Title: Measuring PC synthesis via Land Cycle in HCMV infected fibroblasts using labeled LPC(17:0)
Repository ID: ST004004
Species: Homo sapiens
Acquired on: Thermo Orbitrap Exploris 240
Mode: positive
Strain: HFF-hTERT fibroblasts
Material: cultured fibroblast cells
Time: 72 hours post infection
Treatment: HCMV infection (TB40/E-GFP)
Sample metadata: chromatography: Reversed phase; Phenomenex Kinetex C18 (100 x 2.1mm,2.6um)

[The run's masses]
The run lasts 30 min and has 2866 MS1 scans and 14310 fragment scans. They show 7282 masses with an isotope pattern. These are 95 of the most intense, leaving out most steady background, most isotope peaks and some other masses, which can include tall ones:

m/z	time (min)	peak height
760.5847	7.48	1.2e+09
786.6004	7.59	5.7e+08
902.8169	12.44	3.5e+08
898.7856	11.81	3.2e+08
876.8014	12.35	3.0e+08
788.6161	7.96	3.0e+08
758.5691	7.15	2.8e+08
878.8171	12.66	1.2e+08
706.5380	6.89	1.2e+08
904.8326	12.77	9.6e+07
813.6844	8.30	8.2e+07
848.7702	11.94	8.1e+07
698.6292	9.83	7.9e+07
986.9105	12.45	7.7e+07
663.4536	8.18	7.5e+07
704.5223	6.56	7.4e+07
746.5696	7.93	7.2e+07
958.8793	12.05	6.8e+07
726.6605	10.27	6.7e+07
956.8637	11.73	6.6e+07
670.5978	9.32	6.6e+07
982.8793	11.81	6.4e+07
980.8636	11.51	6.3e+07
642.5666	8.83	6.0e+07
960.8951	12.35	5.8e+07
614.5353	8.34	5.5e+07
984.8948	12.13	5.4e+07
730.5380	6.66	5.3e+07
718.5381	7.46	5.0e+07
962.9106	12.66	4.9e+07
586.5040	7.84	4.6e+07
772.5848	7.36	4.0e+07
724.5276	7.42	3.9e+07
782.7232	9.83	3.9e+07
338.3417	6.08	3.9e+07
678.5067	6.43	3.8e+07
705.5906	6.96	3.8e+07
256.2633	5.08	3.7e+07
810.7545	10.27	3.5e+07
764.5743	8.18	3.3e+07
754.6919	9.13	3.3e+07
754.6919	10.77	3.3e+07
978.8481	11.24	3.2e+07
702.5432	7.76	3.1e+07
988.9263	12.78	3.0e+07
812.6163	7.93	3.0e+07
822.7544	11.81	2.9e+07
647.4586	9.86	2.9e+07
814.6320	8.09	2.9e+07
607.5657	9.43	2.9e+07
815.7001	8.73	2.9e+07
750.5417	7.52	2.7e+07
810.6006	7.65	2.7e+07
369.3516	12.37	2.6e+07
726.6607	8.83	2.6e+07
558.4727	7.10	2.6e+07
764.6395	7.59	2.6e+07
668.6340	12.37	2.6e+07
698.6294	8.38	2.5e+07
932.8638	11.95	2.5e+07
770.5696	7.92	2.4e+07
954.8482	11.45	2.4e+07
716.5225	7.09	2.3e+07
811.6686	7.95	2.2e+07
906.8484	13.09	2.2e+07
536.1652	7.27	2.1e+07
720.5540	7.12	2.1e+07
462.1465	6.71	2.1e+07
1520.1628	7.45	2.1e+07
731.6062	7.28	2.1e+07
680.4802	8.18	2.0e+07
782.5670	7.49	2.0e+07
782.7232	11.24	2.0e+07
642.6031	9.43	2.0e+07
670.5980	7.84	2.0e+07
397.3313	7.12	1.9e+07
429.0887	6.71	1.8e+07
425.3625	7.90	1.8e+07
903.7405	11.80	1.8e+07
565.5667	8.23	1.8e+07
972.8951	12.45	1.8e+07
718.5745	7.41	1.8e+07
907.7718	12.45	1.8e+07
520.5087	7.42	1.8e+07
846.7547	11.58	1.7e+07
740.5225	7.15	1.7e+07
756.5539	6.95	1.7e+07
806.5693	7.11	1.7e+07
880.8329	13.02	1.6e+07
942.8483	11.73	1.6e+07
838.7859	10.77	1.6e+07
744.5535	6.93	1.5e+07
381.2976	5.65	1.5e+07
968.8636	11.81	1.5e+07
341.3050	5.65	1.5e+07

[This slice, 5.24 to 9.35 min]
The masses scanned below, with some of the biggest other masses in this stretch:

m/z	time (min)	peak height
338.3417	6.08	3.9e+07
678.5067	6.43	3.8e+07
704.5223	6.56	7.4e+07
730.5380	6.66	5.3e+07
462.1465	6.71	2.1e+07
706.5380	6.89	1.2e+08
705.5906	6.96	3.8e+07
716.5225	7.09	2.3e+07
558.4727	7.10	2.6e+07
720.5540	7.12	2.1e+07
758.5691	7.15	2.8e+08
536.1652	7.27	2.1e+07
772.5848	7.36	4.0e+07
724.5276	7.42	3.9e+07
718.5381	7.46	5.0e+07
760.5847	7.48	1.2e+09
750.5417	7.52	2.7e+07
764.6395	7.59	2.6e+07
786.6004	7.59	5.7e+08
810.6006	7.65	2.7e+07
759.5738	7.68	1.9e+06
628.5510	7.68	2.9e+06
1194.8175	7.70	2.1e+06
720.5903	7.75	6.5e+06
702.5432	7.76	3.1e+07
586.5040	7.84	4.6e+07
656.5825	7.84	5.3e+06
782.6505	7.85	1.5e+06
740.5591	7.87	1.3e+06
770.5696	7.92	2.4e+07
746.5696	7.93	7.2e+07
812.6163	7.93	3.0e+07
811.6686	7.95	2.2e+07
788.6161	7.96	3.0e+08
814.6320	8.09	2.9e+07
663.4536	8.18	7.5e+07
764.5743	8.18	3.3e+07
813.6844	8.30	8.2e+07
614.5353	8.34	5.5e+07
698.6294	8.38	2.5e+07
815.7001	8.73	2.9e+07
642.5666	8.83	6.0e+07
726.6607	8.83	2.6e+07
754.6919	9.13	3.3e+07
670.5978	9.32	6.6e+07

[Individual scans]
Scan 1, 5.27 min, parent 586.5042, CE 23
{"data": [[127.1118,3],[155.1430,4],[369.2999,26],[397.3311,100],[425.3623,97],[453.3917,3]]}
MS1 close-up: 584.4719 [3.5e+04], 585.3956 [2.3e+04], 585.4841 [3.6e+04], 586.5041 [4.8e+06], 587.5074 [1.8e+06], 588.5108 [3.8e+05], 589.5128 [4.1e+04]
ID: C34H68NO6+; most likely C34H64O6 as [M+NH4]+. No structure assigned. Likely class: Glycerolipids.
Peaks:
- 425.3623: C26H49O4+ (loss of C8H19NO2)
- 397.3311: C24H45O4+ (loss of C10H23NO2)
- 369.2999: C22H41O4+

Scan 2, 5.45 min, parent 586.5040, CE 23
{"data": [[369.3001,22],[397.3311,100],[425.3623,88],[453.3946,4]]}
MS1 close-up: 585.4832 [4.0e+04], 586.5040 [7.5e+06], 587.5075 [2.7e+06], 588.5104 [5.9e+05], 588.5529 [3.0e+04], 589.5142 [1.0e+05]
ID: C34H68NO6+; most likely C34H64O6 as [M+NH4]+. No structure assigned.
Peaks:
- 453.3946: C28H53O4+ (loss of C6H15NO2)
- 425.3623: C26H49O4+ (loss of C8H19NO2)
- 397.3311: C24H45O4+ (loss of C10H23NO2)
- 369.3001: C22H41O4+

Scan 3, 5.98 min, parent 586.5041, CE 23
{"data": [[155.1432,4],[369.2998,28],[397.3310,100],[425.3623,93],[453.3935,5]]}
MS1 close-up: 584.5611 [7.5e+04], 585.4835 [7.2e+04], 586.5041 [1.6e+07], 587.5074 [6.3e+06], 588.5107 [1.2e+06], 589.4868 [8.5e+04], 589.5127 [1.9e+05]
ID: C34H68NO6+; most likely C34H64O6 as [M+NH4]+. No structure assigned.
Peaks:
- 453.3935: C28H53O4+ (loss of C6H15NO2)
- 425.3623: C26H49O4+ (loss of C8H19NO2)
- 397.3310: C24H45O4+ (loss of C10H23NO2)
- 369.2998: C22H41O4+

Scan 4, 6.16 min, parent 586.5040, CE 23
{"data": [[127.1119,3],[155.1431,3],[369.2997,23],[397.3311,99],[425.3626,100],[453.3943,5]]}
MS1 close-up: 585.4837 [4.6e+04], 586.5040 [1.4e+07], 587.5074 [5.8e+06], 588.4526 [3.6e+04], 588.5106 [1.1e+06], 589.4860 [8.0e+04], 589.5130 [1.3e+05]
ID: C34H68NO6+; most likely C34H64O6 as [M+NH4]+. No structure assigned. Likely class: Glycerolipids.
Peaks:
- 453.3943: C28H53O4+ (loss of C6H15NO2)
- 425.3626: C26H49O4+ (loss of C8H19NO2)
- 397.3311: C24H45O4+ (loss of C10H23NO2)
- 369.2997: C22H41O4+

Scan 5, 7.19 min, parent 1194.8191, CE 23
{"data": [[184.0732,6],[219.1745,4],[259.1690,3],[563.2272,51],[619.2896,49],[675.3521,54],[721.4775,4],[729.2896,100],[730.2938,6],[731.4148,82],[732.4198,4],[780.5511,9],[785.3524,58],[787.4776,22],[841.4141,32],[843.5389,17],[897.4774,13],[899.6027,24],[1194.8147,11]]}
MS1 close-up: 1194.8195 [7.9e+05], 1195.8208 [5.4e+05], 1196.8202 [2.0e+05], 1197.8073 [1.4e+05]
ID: [M+NH4]+ of C73H108O12: Antioxidant 1010, CC(C)(C)c1cc(CCC(=O)OCC(COC(=O)CCc2cc(C(C)(C)C)c(O)c(C(C)(C)C)c2)(COC(=O)CCc2cc(C(C)(C)C)c(O)c(C(C)(C)C)c2)COC(=O)CCc2cc(C(C)(C)C)c(O)c(C(C)(C)C)c2)cc(C(C)(C)C)c1O.
Peaks:
- 1194.8147: precursor
- 899.6027: C56H83O9+
- 897.4774: C53H69O12+
- 843.5389: C52H75O9+
- 841.4141: C49H61O12+
- 787.4776: C48H67O9+
- 785.3524: C45H53O12+
- 731.4148: C44H59O9+
- 729.2896: C41H45O12+
- 675.3521: C40H51O9+

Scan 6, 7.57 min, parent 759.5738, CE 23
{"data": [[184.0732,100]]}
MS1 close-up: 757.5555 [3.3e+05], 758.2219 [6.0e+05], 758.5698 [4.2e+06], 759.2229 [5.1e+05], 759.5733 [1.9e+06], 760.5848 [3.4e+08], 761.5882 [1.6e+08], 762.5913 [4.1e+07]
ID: Tentatively the lipid PC 34:2 (C42H80NO8P, [M+H]+). What was isolated is the M+1 isotope of that ion.

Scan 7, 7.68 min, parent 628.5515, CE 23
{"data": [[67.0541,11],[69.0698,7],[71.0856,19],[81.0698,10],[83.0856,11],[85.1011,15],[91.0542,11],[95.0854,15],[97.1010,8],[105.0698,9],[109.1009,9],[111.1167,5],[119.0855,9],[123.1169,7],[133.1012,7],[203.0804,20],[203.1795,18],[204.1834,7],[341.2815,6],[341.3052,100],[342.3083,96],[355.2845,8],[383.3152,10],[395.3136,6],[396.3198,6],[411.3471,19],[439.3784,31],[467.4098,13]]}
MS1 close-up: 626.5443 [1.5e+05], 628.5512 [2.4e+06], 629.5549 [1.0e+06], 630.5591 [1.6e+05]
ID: Lipid: TG 34:0 (C37H70O6, [M+NH4]+).
Peaks:
- 467.4098: C29H55O4+ (loss of C8H19NO2)
- 439.3784: C27H51O4+ (loss of C10H23NO2)
- 411.3471: C25H47O4+
- 383.3152: C23H43O4+
- 355.2845: C21H39O4+
- 341.3052: C21H41O3+
- 203.1795: C15H23+
- 133.1012: C10H13+
- 123.1169: C9H15+
- 119.0855: C9H11+
- 111.1167: C8H15+
- 109.1009: C8H13+
- 105.0698: C8H9+
- 97.1010: C7H13+
- 95.0854: C7H11+
- 91.0542: C7H7+
- 85.1011: C6H13+
- 83.0856: C6H11+
- 81.0698: C6H9+
- 71.0856: C5H11+
- 69.0698: C5H9+
- 67.0541: C5H7+

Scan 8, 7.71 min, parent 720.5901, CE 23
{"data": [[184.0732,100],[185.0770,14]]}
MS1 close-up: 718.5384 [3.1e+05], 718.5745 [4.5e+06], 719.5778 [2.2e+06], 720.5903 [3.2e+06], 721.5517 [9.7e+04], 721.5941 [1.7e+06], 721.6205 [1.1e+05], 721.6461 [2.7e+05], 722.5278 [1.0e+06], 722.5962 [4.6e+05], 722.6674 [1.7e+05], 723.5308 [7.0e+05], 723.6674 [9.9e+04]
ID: ether phosphatidylcholine; PC O-32:0; C40H82NO7P; [M+H]+.
Peaks:
- 184.0732: C5H15NO4P+

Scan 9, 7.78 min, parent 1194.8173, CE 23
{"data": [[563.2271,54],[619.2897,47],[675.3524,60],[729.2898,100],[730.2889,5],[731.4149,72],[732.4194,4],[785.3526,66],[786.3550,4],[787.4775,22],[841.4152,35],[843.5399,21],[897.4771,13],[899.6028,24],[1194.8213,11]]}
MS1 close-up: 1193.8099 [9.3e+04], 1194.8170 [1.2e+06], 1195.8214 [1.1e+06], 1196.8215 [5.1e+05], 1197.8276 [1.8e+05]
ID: [M+NH4]+ of C73H108O12: Antioxidant 1010, CC(C)(C)c1cc(CCC(=O)OCC(COC(=O)CCc2cc(C(C)(C)C)c(O)c(C(C)(C)C)c2)(COC(=O)CCc2cc(C(C)(C)C)c(O)c(C(C)(C)C)c2)COC(=O)CCc2cc(C(C)(C)C)c(O)c(C(C)(C)C)c2)cc(C(C)(C)C)c1O.
Peaks:
- 1194.8213: precursor
- 899.6028: C56H83O9+
- 897.4771: C53H69O12+
- 843.5399: C52H75O9+
- 841.4152: C49H61O12+
- 787.4775: C48H67O9+
- 785.3526: C45H53O12+
- 731.4149: C44H59O9+
- 729.2898: C41H45O12+
- 675.3524: C40H51O9+

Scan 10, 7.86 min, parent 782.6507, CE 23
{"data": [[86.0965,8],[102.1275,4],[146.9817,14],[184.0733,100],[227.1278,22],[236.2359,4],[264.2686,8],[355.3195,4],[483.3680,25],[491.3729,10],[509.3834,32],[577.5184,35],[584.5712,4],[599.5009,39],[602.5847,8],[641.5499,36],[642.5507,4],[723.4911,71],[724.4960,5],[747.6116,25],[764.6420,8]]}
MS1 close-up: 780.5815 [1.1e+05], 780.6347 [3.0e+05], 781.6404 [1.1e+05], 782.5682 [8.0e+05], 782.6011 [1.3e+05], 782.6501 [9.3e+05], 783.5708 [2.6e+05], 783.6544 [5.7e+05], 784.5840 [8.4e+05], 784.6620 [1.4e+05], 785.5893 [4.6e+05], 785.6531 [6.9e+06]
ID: No confident match or formula. The spectrum may be mixed.

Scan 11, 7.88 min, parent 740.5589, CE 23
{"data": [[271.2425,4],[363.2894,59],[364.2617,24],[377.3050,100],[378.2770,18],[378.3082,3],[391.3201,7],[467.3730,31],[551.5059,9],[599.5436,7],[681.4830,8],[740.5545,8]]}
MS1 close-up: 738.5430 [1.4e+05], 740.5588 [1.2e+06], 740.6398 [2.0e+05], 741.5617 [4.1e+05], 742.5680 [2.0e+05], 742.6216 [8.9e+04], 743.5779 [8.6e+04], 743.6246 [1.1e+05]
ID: C42H79NO7P+; most likely C42H78NO7P as [M+H]+. No structure assigned.
Peaks:
- 740.5545: precursor
- 391.3201: C25H43O3+
- 378.2770: C19H41NO4P+
- 377.3050: C24H41O3+
- 364.2617: C18H39NO4P+
- 363.2894: C23H39O3+

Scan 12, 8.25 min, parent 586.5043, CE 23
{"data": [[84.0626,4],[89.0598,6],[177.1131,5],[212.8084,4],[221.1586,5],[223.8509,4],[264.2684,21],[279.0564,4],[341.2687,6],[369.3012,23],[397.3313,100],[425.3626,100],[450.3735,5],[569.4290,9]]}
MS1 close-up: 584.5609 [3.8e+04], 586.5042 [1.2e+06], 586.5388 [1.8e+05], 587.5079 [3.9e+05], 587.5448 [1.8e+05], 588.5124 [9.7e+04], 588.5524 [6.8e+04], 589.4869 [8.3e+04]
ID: Ion formula C34H68NO6+; adduct and structure open. Likely class: Glycerolipids.
Peaks:
- 425.3626: C26H49O4+ (loss of C8H19NO2)
- 397.3313: C24H45O4+ (loss of C10H23NO2)
- 341.2687: C20H37O4+
- 264.2684: C18H34N+

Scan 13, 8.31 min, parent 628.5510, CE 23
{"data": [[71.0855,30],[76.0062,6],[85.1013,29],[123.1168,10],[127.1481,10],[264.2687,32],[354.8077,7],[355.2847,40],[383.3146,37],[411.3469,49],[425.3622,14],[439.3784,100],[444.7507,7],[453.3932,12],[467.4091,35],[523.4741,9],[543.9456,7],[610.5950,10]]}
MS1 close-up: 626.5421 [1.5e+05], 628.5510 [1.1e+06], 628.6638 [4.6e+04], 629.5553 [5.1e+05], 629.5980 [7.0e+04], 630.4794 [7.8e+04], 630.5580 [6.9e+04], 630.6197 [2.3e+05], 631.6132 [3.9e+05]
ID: Ion formula C37H74NO6+; adduct and structure open. Likely class: Glycerolipids.
Peaks:
- 467.4091: C29H55O4+ (loss of C8H19NO2)
- 453.3932: C28H53O4+ (loss of C9H21NO2)
- 439.3784: C27H51O4+ (loss of C10H23NO2)
- 425.3622: C26H49O4+
- 411.3469: C25H47O4+
- 383.3146: C23H43O4+
- 355.2847: C21H39O4+
- 264.2687: C18H34N+
- 127.1481: C9H19+
- 123.1168: C9H15+
- 85.1013: C6H13+
- 71.0855: C5H11+

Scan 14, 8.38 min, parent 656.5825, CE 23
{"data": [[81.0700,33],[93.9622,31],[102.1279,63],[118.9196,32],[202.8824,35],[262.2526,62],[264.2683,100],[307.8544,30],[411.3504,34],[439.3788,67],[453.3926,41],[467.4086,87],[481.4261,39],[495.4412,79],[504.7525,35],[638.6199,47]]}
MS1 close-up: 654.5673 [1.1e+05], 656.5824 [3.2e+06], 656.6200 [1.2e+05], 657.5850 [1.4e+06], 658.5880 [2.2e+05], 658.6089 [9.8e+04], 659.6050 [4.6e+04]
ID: Ion formula C39H78NO6+; adduct and structure open.
Peaks:
- 495.4412: C31H59O4+ (loss of C8H19NO2)
- 481.4261: C30H57O4+ (loss of C9H21NO2)
- 467.4086: C29H55O4+ (loss of C10H23NO2)
- 453.3926: C28H53O4+
- 439.3788: C27H51O4+
- 264.2683: C18H34N+
- 262.2526: C18H32N+
- 81.0700: C6H9+

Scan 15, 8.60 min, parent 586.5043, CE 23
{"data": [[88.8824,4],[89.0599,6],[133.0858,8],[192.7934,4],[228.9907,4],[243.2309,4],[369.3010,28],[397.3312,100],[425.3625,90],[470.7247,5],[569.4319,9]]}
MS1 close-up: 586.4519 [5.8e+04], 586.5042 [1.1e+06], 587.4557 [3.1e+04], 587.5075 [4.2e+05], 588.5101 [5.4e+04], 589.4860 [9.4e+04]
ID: C34H68NO6+; most likely C34H64O6 as [M+NH4]+. No structure assigned.
Peaks:
- 425.3625: C26H49O4+ (loss of C8H19NO2)
- 397.3312: C24H45O4+ (loss of C10H23NO2)
- 243.2309: C15H31O2+

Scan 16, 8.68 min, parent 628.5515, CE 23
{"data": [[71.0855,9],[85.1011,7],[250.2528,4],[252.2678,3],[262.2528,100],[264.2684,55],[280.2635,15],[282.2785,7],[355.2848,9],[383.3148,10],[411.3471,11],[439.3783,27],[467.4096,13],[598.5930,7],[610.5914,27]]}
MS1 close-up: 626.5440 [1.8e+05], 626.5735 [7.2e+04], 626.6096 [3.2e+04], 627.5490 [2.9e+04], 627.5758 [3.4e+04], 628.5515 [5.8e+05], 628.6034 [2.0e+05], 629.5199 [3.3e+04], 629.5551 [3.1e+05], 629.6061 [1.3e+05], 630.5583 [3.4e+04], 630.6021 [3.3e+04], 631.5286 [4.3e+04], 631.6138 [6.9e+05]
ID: Ion formula C37H74NO6+; adduct and structure open. Likely class: Glycerolipids.
Peaks:
- 467.4096: C29H55O4+ (loss of C8H19NO2)
- 439.3783: C27H51O4+ (loss of C10H23NO2)
- 411.3471: C25H47O4+
- 383.3148: C23H43O4+
- 355.2848: C21H39O4+
- 282.2785: C18H36NO+
- 280.2635: C18H34NO+
- 264.2684: C18H34N+
- 262.2528: C18H32N+
- 250.2528: C17H32N+
- 85.1011: C6H13+
- 71.0855: C5H11+

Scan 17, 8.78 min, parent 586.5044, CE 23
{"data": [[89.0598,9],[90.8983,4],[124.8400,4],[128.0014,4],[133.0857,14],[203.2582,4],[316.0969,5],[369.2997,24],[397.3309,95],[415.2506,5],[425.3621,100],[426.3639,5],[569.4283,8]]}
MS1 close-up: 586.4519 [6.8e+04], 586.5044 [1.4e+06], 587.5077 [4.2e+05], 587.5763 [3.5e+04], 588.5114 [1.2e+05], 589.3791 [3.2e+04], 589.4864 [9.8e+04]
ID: Tentative composition C34H68NO6+.
Peaks:
- 425.3621: C26H49O4+ (loss of C8H19NO2)
- 397.3309: C24H45O4+ (loss of C10H23NO2)
- 369.2997: C22H41O4+

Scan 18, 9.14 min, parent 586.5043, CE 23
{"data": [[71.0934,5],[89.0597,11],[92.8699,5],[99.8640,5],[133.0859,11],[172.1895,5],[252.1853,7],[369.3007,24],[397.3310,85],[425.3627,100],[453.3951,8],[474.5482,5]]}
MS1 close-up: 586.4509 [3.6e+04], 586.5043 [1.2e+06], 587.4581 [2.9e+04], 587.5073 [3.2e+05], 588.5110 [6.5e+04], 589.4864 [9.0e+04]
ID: Tentative composition C34H68NO6+.
Peaks:
- 425.3627: C26H49O4+ (loss of C8H19NO2)
- 397.3310: C24H45O4+ (loss of C10H23NO2)
- 369.3007: C22H41O4+

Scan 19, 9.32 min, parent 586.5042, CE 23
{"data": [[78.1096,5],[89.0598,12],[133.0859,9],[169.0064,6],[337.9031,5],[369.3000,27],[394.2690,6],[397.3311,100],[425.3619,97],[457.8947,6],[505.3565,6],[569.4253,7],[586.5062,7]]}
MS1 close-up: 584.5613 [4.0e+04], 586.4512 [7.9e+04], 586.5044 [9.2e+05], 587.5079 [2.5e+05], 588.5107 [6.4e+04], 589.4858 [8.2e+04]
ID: C34H68NO6+; most likely C34H64O6 as [M+NH4]+. No structure assigned.
Peaks:
- 586.5062: precursor
- 425.3619: C26H49O4+ (loss of C8H19NO2)
- 397.3311: C24H45O4+ (loss of C10H23NO2)
- 369.3000: C22H41O4+

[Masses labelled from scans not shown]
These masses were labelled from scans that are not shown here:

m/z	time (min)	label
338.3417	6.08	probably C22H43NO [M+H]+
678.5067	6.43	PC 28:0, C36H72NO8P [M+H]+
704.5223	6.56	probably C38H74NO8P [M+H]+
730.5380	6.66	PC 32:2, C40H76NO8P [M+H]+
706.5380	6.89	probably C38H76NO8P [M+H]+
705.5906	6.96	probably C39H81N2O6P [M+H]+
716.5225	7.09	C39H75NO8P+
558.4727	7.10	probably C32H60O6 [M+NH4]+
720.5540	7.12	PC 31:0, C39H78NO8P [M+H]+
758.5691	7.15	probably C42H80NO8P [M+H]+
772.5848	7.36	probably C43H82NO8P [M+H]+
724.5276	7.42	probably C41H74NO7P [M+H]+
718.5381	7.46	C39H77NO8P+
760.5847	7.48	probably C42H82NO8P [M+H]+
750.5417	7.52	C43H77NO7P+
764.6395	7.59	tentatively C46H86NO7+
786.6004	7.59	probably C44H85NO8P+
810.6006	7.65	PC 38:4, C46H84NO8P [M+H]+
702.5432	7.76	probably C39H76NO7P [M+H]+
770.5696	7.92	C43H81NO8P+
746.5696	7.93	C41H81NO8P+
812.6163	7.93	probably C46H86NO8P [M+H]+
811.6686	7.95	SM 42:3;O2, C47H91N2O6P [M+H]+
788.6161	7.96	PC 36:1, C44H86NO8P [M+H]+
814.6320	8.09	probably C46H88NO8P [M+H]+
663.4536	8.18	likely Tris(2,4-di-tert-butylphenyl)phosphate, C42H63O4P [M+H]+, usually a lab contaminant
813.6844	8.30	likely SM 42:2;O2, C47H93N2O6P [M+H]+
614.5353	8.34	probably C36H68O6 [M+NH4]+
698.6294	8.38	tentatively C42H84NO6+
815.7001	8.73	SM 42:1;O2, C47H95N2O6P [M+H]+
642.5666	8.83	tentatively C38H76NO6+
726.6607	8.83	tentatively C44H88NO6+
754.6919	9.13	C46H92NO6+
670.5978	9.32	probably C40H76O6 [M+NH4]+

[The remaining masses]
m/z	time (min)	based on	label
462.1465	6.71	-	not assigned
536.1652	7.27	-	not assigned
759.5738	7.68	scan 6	perhaps an isotope peak of C42H81NO8P+
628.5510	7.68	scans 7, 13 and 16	TG 34:0, C37H70O6 [M+NH4]+
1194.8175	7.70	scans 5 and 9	Antioxidant 1010, C73H108O12 [M+NH4]+, usually a lab contaminant
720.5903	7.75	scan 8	PC O-32:0, C40H82NO7P [M+H]+
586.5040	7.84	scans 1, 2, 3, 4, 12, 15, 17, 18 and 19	probably C34H64O6 [M+NH4]+
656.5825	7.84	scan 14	C39H78NO6+
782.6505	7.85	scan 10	not assigned
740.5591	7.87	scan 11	probably C42H78NO7P [M+H]+
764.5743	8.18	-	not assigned